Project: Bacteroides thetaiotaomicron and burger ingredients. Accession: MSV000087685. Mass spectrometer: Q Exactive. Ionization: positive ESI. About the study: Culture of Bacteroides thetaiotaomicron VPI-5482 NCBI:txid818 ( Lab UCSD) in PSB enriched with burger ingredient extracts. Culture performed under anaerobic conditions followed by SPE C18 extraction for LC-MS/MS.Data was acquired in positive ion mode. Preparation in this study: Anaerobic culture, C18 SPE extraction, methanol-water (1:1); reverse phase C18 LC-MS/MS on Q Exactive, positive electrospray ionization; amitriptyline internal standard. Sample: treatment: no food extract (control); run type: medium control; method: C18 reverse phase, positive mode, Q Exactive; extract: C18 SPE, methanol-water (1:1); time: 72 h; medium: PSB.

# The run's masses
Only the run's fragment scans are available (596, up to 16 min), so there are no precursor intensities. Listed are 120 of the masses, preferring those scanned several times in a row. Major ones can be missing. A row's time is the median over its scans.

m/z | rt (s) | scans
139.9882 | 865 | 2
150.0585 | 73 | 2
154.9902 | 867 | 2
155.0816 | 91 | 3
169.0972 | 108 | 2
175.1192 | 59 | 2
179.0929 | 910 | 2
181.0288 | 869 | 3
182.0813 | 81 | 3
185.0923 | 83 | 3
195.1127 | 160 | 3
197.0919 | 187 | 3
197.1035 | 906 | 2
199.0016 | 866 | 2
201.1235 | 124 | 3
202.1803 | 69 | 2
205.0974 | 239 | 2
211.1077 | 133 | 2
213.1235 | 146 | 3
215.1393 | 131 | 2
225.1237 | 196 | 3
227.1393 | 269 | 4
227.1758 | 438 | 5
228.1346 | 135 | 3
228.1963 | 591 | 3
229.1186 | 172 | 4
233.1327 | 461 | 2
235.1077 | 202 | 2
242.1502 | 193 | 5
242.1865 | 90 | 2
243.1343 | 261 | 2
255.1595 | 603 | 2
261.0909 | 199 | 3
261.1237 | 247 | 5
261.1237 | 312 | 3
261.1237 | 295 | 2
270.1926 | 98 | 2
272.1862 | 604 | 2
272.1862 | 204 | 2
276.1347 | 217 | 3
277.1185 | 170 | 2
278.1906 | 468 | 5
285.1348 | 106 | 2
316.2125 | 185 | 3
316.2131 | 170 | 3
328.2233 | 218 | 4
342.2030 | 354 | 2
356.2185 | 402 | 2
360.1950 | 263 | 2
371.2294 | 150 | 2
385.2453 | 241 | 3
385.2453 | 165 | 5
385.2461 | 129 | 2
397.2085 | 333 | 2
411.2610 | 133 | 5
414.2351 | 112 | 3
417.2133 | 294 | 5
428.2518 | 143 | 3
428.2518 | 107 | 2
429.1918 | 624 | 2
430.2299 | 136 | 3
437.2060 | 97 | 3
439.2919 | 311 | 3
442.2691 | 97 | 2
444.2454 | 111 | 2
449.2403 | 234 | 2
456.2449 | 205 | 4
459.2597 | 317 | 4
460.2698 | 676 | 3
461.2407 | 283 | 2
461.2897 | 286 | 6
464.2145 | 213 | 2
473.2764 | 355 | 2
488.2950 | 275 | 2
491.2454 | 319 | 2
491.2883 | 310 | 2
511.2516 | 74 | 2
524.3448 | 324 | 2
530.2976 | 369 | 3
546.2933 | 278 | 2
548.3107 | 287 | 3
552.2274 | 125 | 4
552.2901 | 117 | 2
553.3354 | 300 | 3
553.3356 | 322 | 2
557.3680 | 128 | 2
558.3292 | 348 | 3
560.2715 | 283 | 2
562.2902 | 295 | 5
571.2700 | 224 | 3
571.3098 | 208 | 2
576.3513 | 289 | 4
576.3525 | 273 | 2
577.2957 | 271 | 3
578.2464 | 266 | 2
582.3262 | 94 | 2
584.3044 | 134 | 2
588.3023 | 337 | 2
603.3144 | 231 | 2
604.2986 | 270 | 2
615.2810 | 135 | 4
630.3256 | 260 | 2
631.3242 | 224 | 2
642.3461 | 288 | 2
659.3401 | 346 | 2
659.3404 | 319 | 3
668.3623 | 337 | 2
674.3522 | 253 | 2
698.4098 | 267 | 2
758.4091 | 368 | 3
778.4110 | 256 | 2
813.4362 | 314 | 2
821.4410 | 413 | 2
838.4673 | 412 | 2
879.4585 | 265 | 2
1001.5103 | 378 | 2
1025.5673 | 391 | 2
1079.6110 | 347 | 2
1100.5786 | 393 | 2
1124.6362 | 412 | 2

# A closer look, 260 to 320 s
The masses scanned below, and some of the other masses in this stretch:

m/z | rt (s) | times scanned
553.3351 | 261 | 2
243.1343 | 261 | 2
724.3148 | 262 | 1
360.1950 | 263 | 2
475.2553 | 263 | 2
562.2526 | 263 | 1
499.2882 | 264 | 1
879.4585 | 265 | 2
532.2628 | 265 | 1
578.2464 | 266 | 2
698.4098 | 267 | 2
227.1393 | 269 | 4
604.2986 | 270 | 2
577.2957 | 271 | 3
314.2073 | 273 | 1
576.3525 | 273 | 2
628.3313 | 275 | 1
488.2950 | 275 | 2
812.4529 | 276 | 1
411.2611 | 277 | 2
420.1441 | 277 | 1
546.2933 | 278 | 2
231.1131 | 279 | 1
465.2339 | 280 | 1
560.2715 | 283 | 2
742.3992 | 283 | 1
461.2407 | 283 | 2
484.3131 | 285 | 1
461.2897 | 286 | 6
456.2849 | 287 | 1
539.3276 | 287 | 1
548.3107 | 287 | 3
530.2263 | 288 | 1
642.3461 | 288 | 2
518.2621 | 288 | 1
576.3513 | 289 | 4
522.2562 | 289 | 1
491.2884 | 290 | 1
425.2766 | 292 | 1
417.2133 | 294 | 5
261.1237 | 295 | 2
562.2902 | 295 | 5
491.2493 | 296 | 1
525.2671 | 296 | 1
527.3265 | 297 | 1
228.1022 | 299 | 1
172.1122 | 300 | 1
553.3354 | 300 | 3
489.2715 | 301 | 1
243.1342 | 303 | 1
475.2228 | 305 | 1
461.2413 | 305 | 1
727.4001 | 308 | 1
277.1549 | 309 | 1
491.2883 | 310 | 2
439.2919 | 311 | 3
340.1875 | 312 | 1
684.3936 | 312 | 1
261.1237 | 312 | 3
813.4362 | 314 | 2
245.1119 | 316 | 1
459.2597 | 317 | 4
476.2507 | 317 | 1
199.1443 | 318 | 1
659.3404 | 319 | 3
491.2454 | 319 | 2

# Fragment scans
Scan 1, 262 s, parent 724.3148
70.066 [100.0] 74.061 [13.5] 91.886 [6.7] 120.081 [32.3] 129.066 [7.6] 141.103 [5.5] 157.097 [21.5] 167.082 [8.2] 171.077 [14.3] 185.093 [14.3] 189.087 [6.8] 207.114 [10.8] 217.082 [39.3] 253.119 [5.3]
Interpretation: C31H46N7O13+; most likely C31H45N7O13 as [M+H]+. No structure assigned. Likely class: Polypeptides.
Ranked candidates for C31H45N7O13 [M+H]+: 0.20 CC(NC(=O)C(CC(=O)O)NC(=O)C(N)C(C)O)C(=O)N1CCCC1C(=O)NC(CO)C(=O)NC(Cc1ccccc1)C(=O)NC(CO)C(=O)O (in silico) | 0.80 not listed
Peaks: 70.066 C4H8N+ | 74.061 C3H8NO+ | 120.081 C8H10N+ | 129.066 C5H9N2O2+ | 141.103 C7H13N2O+ | 157.097 C7H13N2O2+ | 167.082 C8H11N2O2+ | 171.077 C7H11N2O3+ | 185.093 C8H13N2O3+ | 189.087 C7H13N2O4+ | 207.114 C11H15N2O2+ | 217.082 C8H13N2O5+ | 253.119 C12H17N2O4+

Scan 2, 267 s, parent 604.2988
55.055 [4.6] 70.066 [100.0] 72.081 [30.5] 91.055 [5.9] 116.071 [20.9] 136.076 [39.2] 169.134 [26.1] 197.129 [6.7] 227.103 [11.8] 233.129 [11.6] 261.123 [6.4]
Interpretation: [M+H]+ of C29H41N5O9; a weak lead is beta-casochemotide-1, CC(C)C(NC(=O)C1CCCN1C(=O)C(N)Cc1ccc(O)cc1)C(=O)NC(CCC(=O)O)C(=O)N1CCCC1C(=O)O or something close to it. Likely class: Polypeptides.
Ranked candidates for C29H41N5O9 [M+H]+: 0.49 beta-casochemotide-1, CC(C)C(NC(=O)C1CCCN1C(=O)C(N)Cc1ccc(O)cc1)C(=O)NC(CCC(=O)O)C(=O)N1CCCC1C(=O)O | 0.51 not listed
Peaks: 55.055 C4H7+ | 70.066 C4H8N+ | 72.081 C4H10N+ | 91.055 C7H7+ | 116.071 C5H10NO2+ | 136.076 C8H10NO+ | 169.134 C9H17N2O+ | 197.129 C10H17N2O2+ | 227.103 C10H15N2O4+ | 233.129 C13H17N2O2+ | 261.123 C14H17N2O3+

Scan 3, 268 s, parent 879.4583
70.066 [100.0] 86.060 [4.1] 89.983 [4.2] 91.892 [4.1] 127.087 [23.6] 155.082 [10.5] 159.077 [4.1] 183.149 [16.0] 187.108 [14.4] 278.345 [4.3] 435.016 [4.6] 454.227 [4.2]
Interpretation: Tentative composition C39H63N10O13+.
Peaks: 70.066 C4H8N+ | 86.060 C4H8NO+ | 89.983 CNO4+ | 127.087 C6H11N2O+ | 155.082 C7H11N2O2+ | 159.077 C6H11N2O3+ | 183.149 C10H19N2O+ | 187.108 C8H15N2O3+

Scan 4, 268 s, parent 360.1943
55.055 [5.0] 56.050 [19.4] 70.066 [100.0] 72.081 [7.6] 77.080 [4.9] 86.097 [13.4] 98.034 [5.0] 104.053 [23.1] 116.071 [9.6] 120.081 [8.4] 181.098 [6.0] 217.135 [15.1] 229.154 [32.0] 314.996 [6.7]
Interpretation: C16H30N3O4S+; most likely C16H29N3O4S as [M+H]+. No structure assigned.
Ranked candidates for C16H29N3O4S [M+H]+: 0.20 Met-Pro-Leu, CSCCC(N)C(=O)N1CCCC1C(=O)NC(CC(C)C)C(=O)O | 0.17 Met-Pro-Ile, CCC(C)C(NC(=O)C1CCCN1C(=O)C(N)CCSC)C(=O)O | 0.63 not listed
Peaks: 55.055 C4H7+ | 56.050 C3H6N+ | 70.066 C4H8N+ | 72.081 C4H10N+ | 86.097 C5H12N+ | 98.034 C3H4N3O+ | 104.053 C4H10NS+ | 116.071 C5H10NO2+ | 120.081 C8H10N+ | 181.098 C9H13N2O2+ | 217.135 C13H17N2O+ | 229.154 C11H21N2O3+

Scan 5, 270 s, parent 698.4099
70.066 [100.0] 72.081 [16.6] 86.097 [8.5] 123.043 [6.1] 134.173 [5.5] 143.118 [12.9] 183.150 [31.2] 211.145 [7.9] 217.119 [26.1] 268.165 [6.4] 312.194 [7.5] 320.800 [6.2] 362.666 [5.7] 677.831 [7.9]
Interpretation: C32H56N7O10+; most likely C32H55N7O10 as [M+H]+. No structure assigned.
Peaks: 70.066 C4H8N+ | 72.081 C4H10N+ | 86.097 C5H12N+ | 123.043 C7H7O2+ | 143.118 C7H15N2O+ | 183.150 C10H19N2O+ | 211.145 C11H19N2O2+ | 217.119 C9H17N2O4+ | 268.165 C13H22N3O3+ | 312.194 C16H22N7+

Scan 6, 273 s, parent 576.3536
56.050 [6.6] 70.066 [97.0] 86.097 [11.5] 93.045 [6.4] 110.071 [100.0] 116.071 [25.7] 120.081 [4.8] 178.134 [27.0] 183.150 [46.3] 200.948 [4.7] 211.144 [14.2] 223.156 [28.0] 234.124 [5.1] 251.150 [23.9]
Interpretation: Small ions: 116.071 C5H10NO2+, 110.071 C5H8N3+, 93.045 C5H5N2+, 86.097 C5H12N+, 70.066 C4H8N+. Commonly read as 110.071 (histidine immonium), 70.066 (proline immonium), though other structures fit.

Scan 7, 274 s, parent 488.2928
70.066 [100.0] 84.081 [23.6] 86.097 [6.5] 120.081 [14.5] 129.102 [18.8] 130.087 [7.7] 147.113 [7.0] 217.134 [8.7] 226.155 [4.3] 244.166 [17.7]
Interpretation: Small ions: 147.113 C6H15N2O2+, 130.087 C6H12NO2+, 129.102 C6H13N2O+, 120.081 C8H10N+, 86.097 C5H12N+, 84.081 C5H10N+, 70.066 C4H8N+. Commonly read as 84.081 (lysine or pipecolate immonium), 70.066 (proline immonium), though other structures fit.

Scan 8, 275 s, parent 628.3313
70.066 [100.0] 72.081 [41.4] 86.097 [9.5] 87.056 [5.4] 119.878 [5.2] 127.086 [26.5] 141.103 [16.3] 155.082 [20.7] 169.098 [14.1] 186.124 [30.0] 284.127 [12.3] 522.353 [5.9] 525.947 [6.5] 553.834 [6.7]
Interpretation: C27H46N7O10+; most likely C27H45N7O10 as [M+H]+. No structure assigned. Likely class: Carboxylic acids and derivatives. A better scan would help confirm this.
Peaks: 70.066 C4H8N+ | 72.081 C4H10N+ | 86.097 C5H12N+ | 127.086 C6H11N2O+ | 141.103 C7H13N2O+ | 155.082 C7H11N2O2+ | 169.098 C8H13N2O2+ | 186.124 C8H16N3O2+

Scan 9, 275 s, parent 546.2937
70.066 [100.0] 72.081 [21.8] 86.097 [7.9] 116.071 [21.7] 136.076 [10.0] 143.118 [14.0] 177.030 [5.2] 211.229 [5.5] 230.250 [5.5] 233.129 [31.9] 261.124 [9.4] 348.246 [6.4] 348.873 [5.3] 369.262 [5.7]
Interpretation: [M+H]+ of C27H39N5O7; a weak lead is CC(N)C(=O)NC(C(=O)N1CCCC1C(=O)NC(Cc1ccc(O)cc1)C(=O)N1CCCC1C(=O)O)C(C)C or something close to it. Likely class: Polypeptides.
Peaks: 70.066 C4H8N+ | 72.081 C4H10N+ | 86.097 C5H12N+ | 116.071 C5H10NO2+ | 136.076 C8H10NO+ | 143.118 C7H15N2O+ | 177.030 C8H5N2O3+ | 233.129 C13H17N2O2+ | 261.124 C14H17N2O3+

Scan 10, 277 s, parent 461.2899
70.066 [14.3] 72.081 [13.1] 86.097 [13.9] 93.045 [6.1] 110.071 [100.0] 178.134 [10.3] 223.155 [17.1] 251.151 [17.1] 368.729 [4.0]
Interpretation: Small ions: 110.071 C5H8N3+, 93.045 C5H5N2+, 86.097 C5H12N+, 72.081 C4H10N+, 70.066 C4H8N+. Commonly read as 110.071 (histidine immonium), though other structures fit.

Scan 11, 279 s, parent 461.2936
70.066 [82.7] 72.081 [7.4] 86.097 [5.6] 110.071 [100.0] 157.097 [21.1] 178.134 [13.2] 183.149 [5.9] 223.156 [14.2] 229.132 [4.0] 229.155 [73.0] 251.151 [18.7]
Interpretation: Small ions: 157.097 C7H13N2O2+, 110.071 C5H8N3+, 86.097 C5H12N+, 72.081 C4H10N+, 70.066 C4H8N+. Commonly read as 110.071 (histidine immonium), 70.066 (proline immonium), though other structures fit.

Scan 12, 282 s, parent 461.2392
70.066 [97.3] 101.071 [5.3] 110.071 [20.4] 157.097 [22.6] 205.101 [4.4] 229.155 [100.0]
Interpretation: Small ions: 157.097 C7H13N2O2+, 110.071 C5H8N3+, 101.071 C4H9N2O+, 70.066 C4H8N+. Commonly read as 110.071 (histidine immonium), 70.066 (proline immonium), though other structures fit. Ranked ion formulas (unconfirmed): C23H33N4O6+ 0.09.

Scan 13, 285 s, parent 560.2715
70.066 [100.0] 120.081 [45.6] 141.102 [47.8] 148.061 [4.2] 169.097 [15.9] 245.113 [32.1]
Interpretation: [M+H]+ of C27H37N5O8; probably CC(N)C(=O)N1CCCC1C(=O)NC(Cc1ccccc1)C(=O)N1CCCC1C(=O)NC(CCC(=O)O)C(=O)O or a near isomer. Likely class: Polypeptides.
Peaks: 70.066 C4H8N+ | 120.081 C8H10N+ | 141.102 C7H13N2O+ | 169.097 C8H13N2O2+ | 245.113 C10H17N2O5+

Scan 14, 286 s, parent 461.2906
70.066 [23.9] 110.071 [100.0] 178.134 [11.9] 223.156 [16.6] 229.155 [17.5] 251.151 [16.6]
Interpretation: Small ions: 110.071 C5H8N3+, 70.066 C4H8N+. Commonly read as 110.071 (histidine immonium), 70.066 (proline immonium), though other structures fit.

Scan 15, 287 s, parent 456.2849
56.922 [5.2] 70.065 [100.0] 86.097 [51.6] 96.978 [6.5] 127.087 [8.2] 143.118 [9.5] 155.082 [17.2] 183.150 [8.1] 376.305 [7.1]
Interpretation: Small ions: 155.082 C7H11N2O2+, 143.118 C7H15N2O+, 127.087 C6H11N2O+, 86.097 C5H12N+, 70.065 C4H8N+. Commonly read as 86.097 (leucine or isoleucine immonium), 70.065 (proline immonium), though other structures fit.

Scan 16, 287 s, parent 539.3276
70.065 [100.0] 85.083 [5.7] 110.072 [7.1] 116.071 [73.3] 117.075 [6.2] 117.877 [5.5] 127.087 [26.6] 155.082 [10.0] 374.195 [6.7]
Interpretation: Small ions: 155.082 C7H11N2O2+, 127.087 C6H11N2O+, 116.071 C5H10NO2+, 110.072 C5H8N3+, 70.065 C4H8N+. Commonly read as 70.065 (proline immonium), though other structures fit.

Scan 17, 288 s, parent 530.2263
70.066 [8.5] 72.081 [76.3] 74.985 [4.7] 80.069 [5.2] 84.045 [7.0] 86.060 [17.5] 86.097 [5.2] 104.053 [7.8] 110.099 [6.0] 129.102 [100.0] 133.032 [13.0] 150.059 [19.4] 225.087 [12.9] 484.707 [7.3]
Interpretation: Small ions: 129.102 C6H13N2O+, 86.097 C5H12N+, 86.060 C4H8NO+, 84.045 C4H6NO+, 72.081 C4H10N+, 70.066 C4H8N+.

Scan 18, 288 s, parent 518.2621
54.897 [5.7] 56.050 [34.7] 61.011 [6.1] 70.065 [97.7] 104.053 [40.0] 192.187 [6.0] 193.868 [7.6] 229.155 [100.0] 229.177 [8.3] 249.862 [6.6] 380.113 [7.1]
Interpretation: Tentative composition C25H36N5O7+. Another ion of the same compound would help confirm this.
Peaks: 56.050 C3H6N+ | 70.065 C4H8N+ | 229.155 C11H21N2O3+

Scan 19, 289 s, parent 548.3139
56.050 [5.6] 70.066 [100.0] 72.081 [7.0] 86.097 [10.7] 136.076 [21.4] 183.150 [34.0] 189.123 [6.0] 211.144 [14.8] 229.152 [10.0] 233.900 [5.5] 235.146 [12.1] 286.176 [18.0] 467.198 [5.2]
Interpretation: Small ions: 136.076 C8H10NO+, 86.097 C5H12N+, 72.081 C4H10N+, 70.066 C4H8N+, 56.050 C3H6N+. Commonly read as 136.076 (tyrosine immonium), 70.066 (proline immonium), though other structures fit.

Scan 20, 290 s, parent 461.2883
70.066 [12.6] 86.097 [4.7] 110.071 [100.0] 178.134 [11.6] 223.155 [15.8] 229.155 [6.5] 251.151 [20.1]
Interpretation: Small ions: 110.071 C5H8N3+, 70.066 C4H8N+. Commonly read as 110.071 (histidine immonium), though other structures fit.

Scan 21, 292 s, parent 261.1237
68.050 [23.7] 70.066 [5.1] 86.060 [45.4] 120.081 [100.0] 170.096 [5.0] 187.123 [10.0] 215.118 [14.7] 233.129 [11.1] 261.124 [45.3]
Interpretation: [M+H]+ of C14H16N2O3; probably cyclo(-L-Phe-D-6-Hyp), O=C1C(Cc2ccccc2)N=C(O)C2(O)CCCN12 or a near isomer. Likely class: Carboxylic acids and derivatives.
Peaks: 68.050 C4H6N+ | 70.066 C4H8N+ | 86.060 C4H8NO+ | 120.081 C8H10N+ | 170.096 C12H12N+ loss of C2H5NO3 | 187.123 C12H15N2+ loss of C2H2O3 | 215.118 C13H15N2O+ loss of CH2O2 | 233.129 C13H17N2O2+ loss of CO | 261.124 C14H17N2O3+ precursor

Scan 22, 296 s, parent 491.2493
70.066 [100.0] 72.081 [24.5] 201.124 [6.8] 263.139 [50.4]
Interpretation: Tentative composition C24H35N4O7+. A better scan would help confirm this.
Ranked candidates for C24H34N4O7 [M+H]+: 0.14 CC(C)C(NC(=O)C(CCC(=O)O)NC(=O)C1CCCN1C(=O)C(N)Cc1ccccc1)C(=O)O (in silico) | 0.86 not listed
Peaks: 70.066 C4H8N+ | 72.081 C4H10N+ | 201.124 C9H17N2O3+ | 263.139 C14H19N2O3+

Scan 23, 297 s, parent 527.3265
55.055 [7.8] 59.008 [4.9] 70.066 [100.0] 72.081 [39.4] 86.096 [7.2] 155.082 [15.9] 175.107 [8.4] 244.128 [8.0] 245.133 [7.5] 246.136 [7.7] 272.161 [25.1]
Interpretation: Small ions: 155.082 C7H11N2O2+, 86.096 C5H12N+, 72.081 C4H10N+, 70.066 C4H8N+. Commonly read as 70.066 (proline immonium), though other structures fit.

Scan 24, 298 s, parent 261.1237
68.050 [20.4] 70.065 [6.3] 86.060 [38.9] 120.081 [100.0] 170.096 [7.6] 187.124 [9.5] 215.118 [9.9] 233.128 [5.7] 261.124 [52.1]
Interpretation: [M+H]+ of C14H16N2O3; probably cyclo(-L-Phe-D-6-Hyp), O=C1C(Cc2ccccc2)N=C(O)C2(O)CCCN12 or a near isomer. Likely class: Carboxylic acids and derivatives.
Peaks: 68.050 C4H6N+ | 70.065 C4H8N+ | 86.060 C4H8NO+ | 120.081 C8H10N+ | 170.096 C12H12N+ loss of C2H5NO3 | 187.124 C12H15N2+ loss of C2H2O3 | 215.118 C13H15N2O+ loss of CH2O2 | 261.124 C14H17N2O3+ precursor

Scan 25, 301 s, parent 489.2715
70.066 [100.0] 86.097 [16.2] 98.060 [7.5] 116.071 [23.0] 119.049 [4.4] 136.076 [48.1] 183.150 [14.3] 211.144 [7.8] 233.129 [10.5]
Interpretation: [M+H]+ of C25H36N4O6; a weak lead is CC(C)CC(N)C(=O)N1CCCC1C(=O)NC(Cc1ccc(O)cc1)C(=O)N1CCCC1C(=O)O or something close to it. Likely class: Polypeptides.
Peaks: 70.066 C4H8N+ | 86.097 C5H12N+ | 98.060 C5H8NO+ | 116.071 C5H10NO2+ | 119.049 C8H7O+ | 136.076 C8H10NO+ | 183.150 C10H19N2O+ | 211.144 C11H19N2O2+ | 233.129 C13H17N2O2+

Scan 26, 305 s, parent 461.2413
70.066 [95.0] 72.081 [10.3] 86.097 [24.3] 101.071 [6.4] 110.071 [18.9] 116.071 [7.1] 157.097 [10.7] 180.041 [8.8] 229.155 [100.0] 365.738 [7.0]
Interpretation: Small ions: 157.097 C7H13N2O2+, 116.071 C5H10NO2+, 110.071 C5H8N3+, 101.071 C4H9N2O+, 86.097 C5H12N+, 72.081 C4H10N+, 70.066 C4H8N+. Commonly read as 110.071 (histidine immonium), 86.097 (leucine or isoleucine immonium), 70.066 (proline immonium), though other structures fit.

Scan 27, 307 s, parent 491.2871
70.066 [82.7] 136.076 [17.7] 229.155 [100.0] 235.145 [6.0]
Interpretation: Tentative composition C25H39N4O6+.
Peaks: 70.066 C4H8N+ | 136.076 C8H10NO+ | 229.155 C11H21N2O3+ | 235.145 C13H19N2O2+

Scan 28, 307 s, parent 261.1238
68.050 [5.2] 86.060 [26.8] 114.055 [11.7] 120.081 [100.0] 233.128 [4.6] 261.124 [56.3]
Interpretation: Likely cyclo(Phe-4-Hyp), O=C1C(Cc2ccccc2)N=C(O)C2CC(O)CN12 (C14H16N2O3, [M+H]+). Likely class: Carboxylic acids and derivatives.
Ranked candidates for C14H16N2O3 [M+H]+: 0.73 cyclo(Phe-4-Hyp), O=C1C(Cc2ccccc2)N=C(O)C2CC(O)CN12 | 0.10 cyclo(-L-Phe-D-6-Hyp), O=C1C(Cc2ccccc2)N=C(O)C2(O)CCCN12 | 0.17 not listed
Peaks: 68.050 C4H6N+ | 86.060 C4H8NO+ | 114.055 C5H8NO2+ | 120.081 C8H10N+ phenylalanine immonium | 233.128 C13H17N2O2+ loss of CO | 261.124 C14H17N2O3+ precursor

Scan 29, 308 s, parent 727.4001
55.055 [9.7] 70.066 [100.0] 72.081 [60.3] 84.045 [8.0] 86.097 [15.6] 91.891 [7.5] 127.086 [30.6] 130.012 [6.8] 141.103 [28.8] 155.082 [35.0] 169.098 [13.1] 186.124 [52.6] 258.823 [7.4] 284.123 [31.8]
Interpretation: Small ions: 169.098 C8H13N2O2+, 155.082 C7H11N2O2+, 141.103 C7H13N2O+, 127.086 C6H11N2O+, 86.097 C5H12N+, 84.045 C4H6NO+, 72.081 C4H10N+, 70.066 C4H8N+, 55.055 C4H7+. Commonly read as 86.097 (leucine or isoleucine immonium), 70.066 (proline immonium), though other structures fit.

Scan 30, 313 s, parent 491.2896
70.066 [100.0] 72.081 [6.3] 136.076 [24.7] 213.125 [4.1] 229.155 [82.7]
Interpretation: Small ions: 136.076 C8H10NO+, 72.081 C4H10N+, 70.066 C4H8N+. Commonly read as 136.076 (tyrosine immonium), 70.066 (proline immonium), though other structures fit. Ranked ion formulas (unconfirmed): C23H44N2O7P+ 0.11.

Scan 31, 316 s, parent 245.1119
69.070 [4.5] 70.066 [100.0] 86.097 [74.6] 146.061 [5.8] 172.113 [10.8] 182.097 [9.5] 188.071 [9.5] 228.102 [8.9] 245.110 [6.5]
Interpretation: Small ions: 172.113 C12H14N+, 86.097 C5H12N+, 70.066 C4H8N+. Commonly read as 86.097 (leucine or isoleucine immonium), 70.066 (proline immonium), though other structures fit.

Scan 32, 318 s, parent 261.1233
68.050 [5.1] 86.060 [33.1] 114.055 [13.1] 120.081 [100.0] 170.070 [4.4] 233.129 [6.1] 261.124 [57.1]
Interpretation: Likely cyclo(Phe-4-Hyp), O=C1C(Cc2ccccc2)N=C(O)C2CC(O)CN12 (C14H16N2O3, [M+H]+). Likely class: Carboxylic acids and derivatives.
Ranked candidates for C14H16N2O3 [M+H]+: 0.73 cyclo(Phe-4-Hyp), O=C1C(Cc2ccccc2)N=C(O)C2CC(O)CN12 | 0.10 cyclo(-L-Phe-D-6-Hyp), O=C1C(Cc2ccccc2)N=C(O)C2(O)CCCN12 | 0.17 not listed
Peaks: 68.050 C4H6N+ | 86.060 C4H8NO+ | 114.055 C5H8NO2+ | 120.081 C8H10N+ phenylalanine immonium | 233.129 C13H17N2O2+ loss of CO | 261.124 C14H17N2O3+ precursor

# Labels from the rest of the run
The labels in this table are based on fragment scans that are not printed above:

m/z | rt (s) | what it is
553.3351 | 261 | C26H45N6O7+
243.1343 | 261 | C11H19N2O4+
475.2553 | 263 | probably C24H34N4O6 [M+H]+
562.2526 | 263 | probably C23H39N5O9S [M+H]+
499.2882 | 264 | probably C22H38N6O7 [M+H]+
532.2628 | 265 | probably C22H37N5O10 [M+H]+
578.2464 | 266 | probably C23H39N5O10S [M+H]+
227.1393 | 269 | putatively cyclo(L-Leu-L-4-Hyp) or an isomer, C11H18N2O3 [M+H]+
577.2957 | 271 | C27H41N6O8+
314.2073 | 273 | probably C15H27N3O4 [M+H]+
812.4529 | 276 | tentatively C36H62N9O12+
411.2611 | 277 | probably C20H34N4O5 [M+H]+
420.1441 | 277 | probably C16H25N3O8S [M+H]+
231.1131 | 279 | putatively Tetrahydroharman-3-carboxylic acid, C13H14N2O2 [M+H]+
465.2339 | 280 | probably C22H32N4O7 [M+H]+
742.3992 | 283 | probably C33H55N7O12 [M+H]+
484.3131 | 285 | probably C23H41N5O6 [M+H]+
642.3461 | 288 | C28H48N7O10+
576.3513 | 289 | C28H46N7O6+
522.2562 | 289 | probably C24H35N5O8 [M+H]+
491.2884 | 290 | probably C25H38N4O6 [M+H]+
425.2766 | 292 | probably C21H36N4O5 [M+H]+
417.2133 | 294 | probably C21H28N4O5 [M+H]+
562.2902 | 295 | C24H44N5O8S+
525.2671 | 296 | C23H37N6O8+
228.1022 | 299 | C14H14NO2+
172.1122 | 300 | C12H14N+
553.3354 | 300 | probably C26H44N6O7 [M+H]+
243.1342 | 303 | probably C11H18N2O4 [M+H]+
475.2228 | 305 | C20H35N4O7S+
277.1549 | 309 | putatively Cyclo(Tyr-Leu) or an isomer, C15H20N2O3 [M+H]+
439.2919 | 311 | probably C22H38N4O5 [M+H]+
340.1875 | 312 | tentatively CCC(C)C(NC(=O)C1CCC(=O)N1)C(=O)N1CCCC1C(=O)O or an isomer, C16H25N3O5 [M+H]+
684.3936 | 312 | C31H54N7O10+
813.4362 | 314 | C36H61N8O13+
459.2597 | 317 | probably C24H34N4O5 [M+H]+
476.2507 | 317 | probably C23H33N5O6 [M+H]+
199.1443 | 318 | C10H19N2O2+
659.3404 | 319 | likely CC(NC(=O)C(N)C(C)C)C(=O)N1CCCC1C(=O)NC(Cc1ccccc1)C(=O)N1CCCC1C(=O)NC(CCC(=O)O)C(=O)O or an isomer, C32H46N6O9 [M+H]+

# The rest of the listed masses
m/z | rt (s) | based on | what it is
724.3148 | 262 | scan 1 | probably C31H45N7O13 [M+H]+
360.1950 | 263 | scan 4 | probably C16H29N3O4S [M+H]+
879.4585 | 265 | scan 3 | tentatively C39H63N10O13+
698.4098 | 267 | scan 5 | probably C32H55N7O10 [M+H]+
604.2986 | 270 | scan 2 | tentatively beta-casochemotide-1 or an isomer, C29H41N5O9 [M+H]+
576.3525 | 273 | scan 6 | unassigned
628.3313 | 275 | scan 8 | probably C27H45N7O10 [M+H]+
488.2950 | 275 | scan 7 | unassigned
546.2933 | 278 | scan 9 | tentatively CC(N)C(=O)NC(C(=O)N1CCCC1C(=O)NC(Cc1ccc(O)cc1)C(=O)N1CCCC1C(=O)O)C(C)C or an isomer, C27H39N5O7 [M+H]+
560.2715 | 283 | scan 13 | likely CC(N)C(=O)N1CCCC1C(=O)NC(Cc1ccccc1)C(=O)N1CCCC1C(=O)NC(CCC(=O)O)C(=O)O or an isomer, C27H37N5O8 [M+H]+
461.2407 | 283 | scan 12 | unassigned
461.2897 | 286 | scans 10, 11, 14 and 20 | unassigned
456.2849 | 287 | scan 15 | unassigned
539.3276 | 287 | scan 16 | unassigned
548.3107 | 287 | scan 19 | unassigned
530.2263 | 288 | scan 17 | unassigned
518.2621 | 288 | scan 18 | tentatively C25H36N5O7+
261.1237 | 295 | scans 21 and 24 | likely cyclo(-L-Phe-D-6-Hyp) or an isomer, C14H16N2O3 [M+H]+
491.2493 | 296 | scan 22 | tentatively C24H35N4O7+
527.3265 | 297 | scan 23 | unassigned
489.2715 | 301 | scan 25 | tentatively CC(C)CC(N)C(=O)N1CCCC1C(=O)NC(Cc1ccc(O)cc1)C(=O)N1CCCC1C(=O)O or an isomer, C25H36N4O6 [M+H]+
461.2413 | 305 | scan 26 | unassigned
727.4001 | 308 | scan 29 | unassigned
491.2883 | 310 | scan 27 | tentatively C25H39N4O6+
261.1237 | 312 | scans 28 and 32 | likely cyclo(Phe-4-Hyp), C14H16N2O3 [M+H]+
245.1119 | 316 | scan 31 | unassigned
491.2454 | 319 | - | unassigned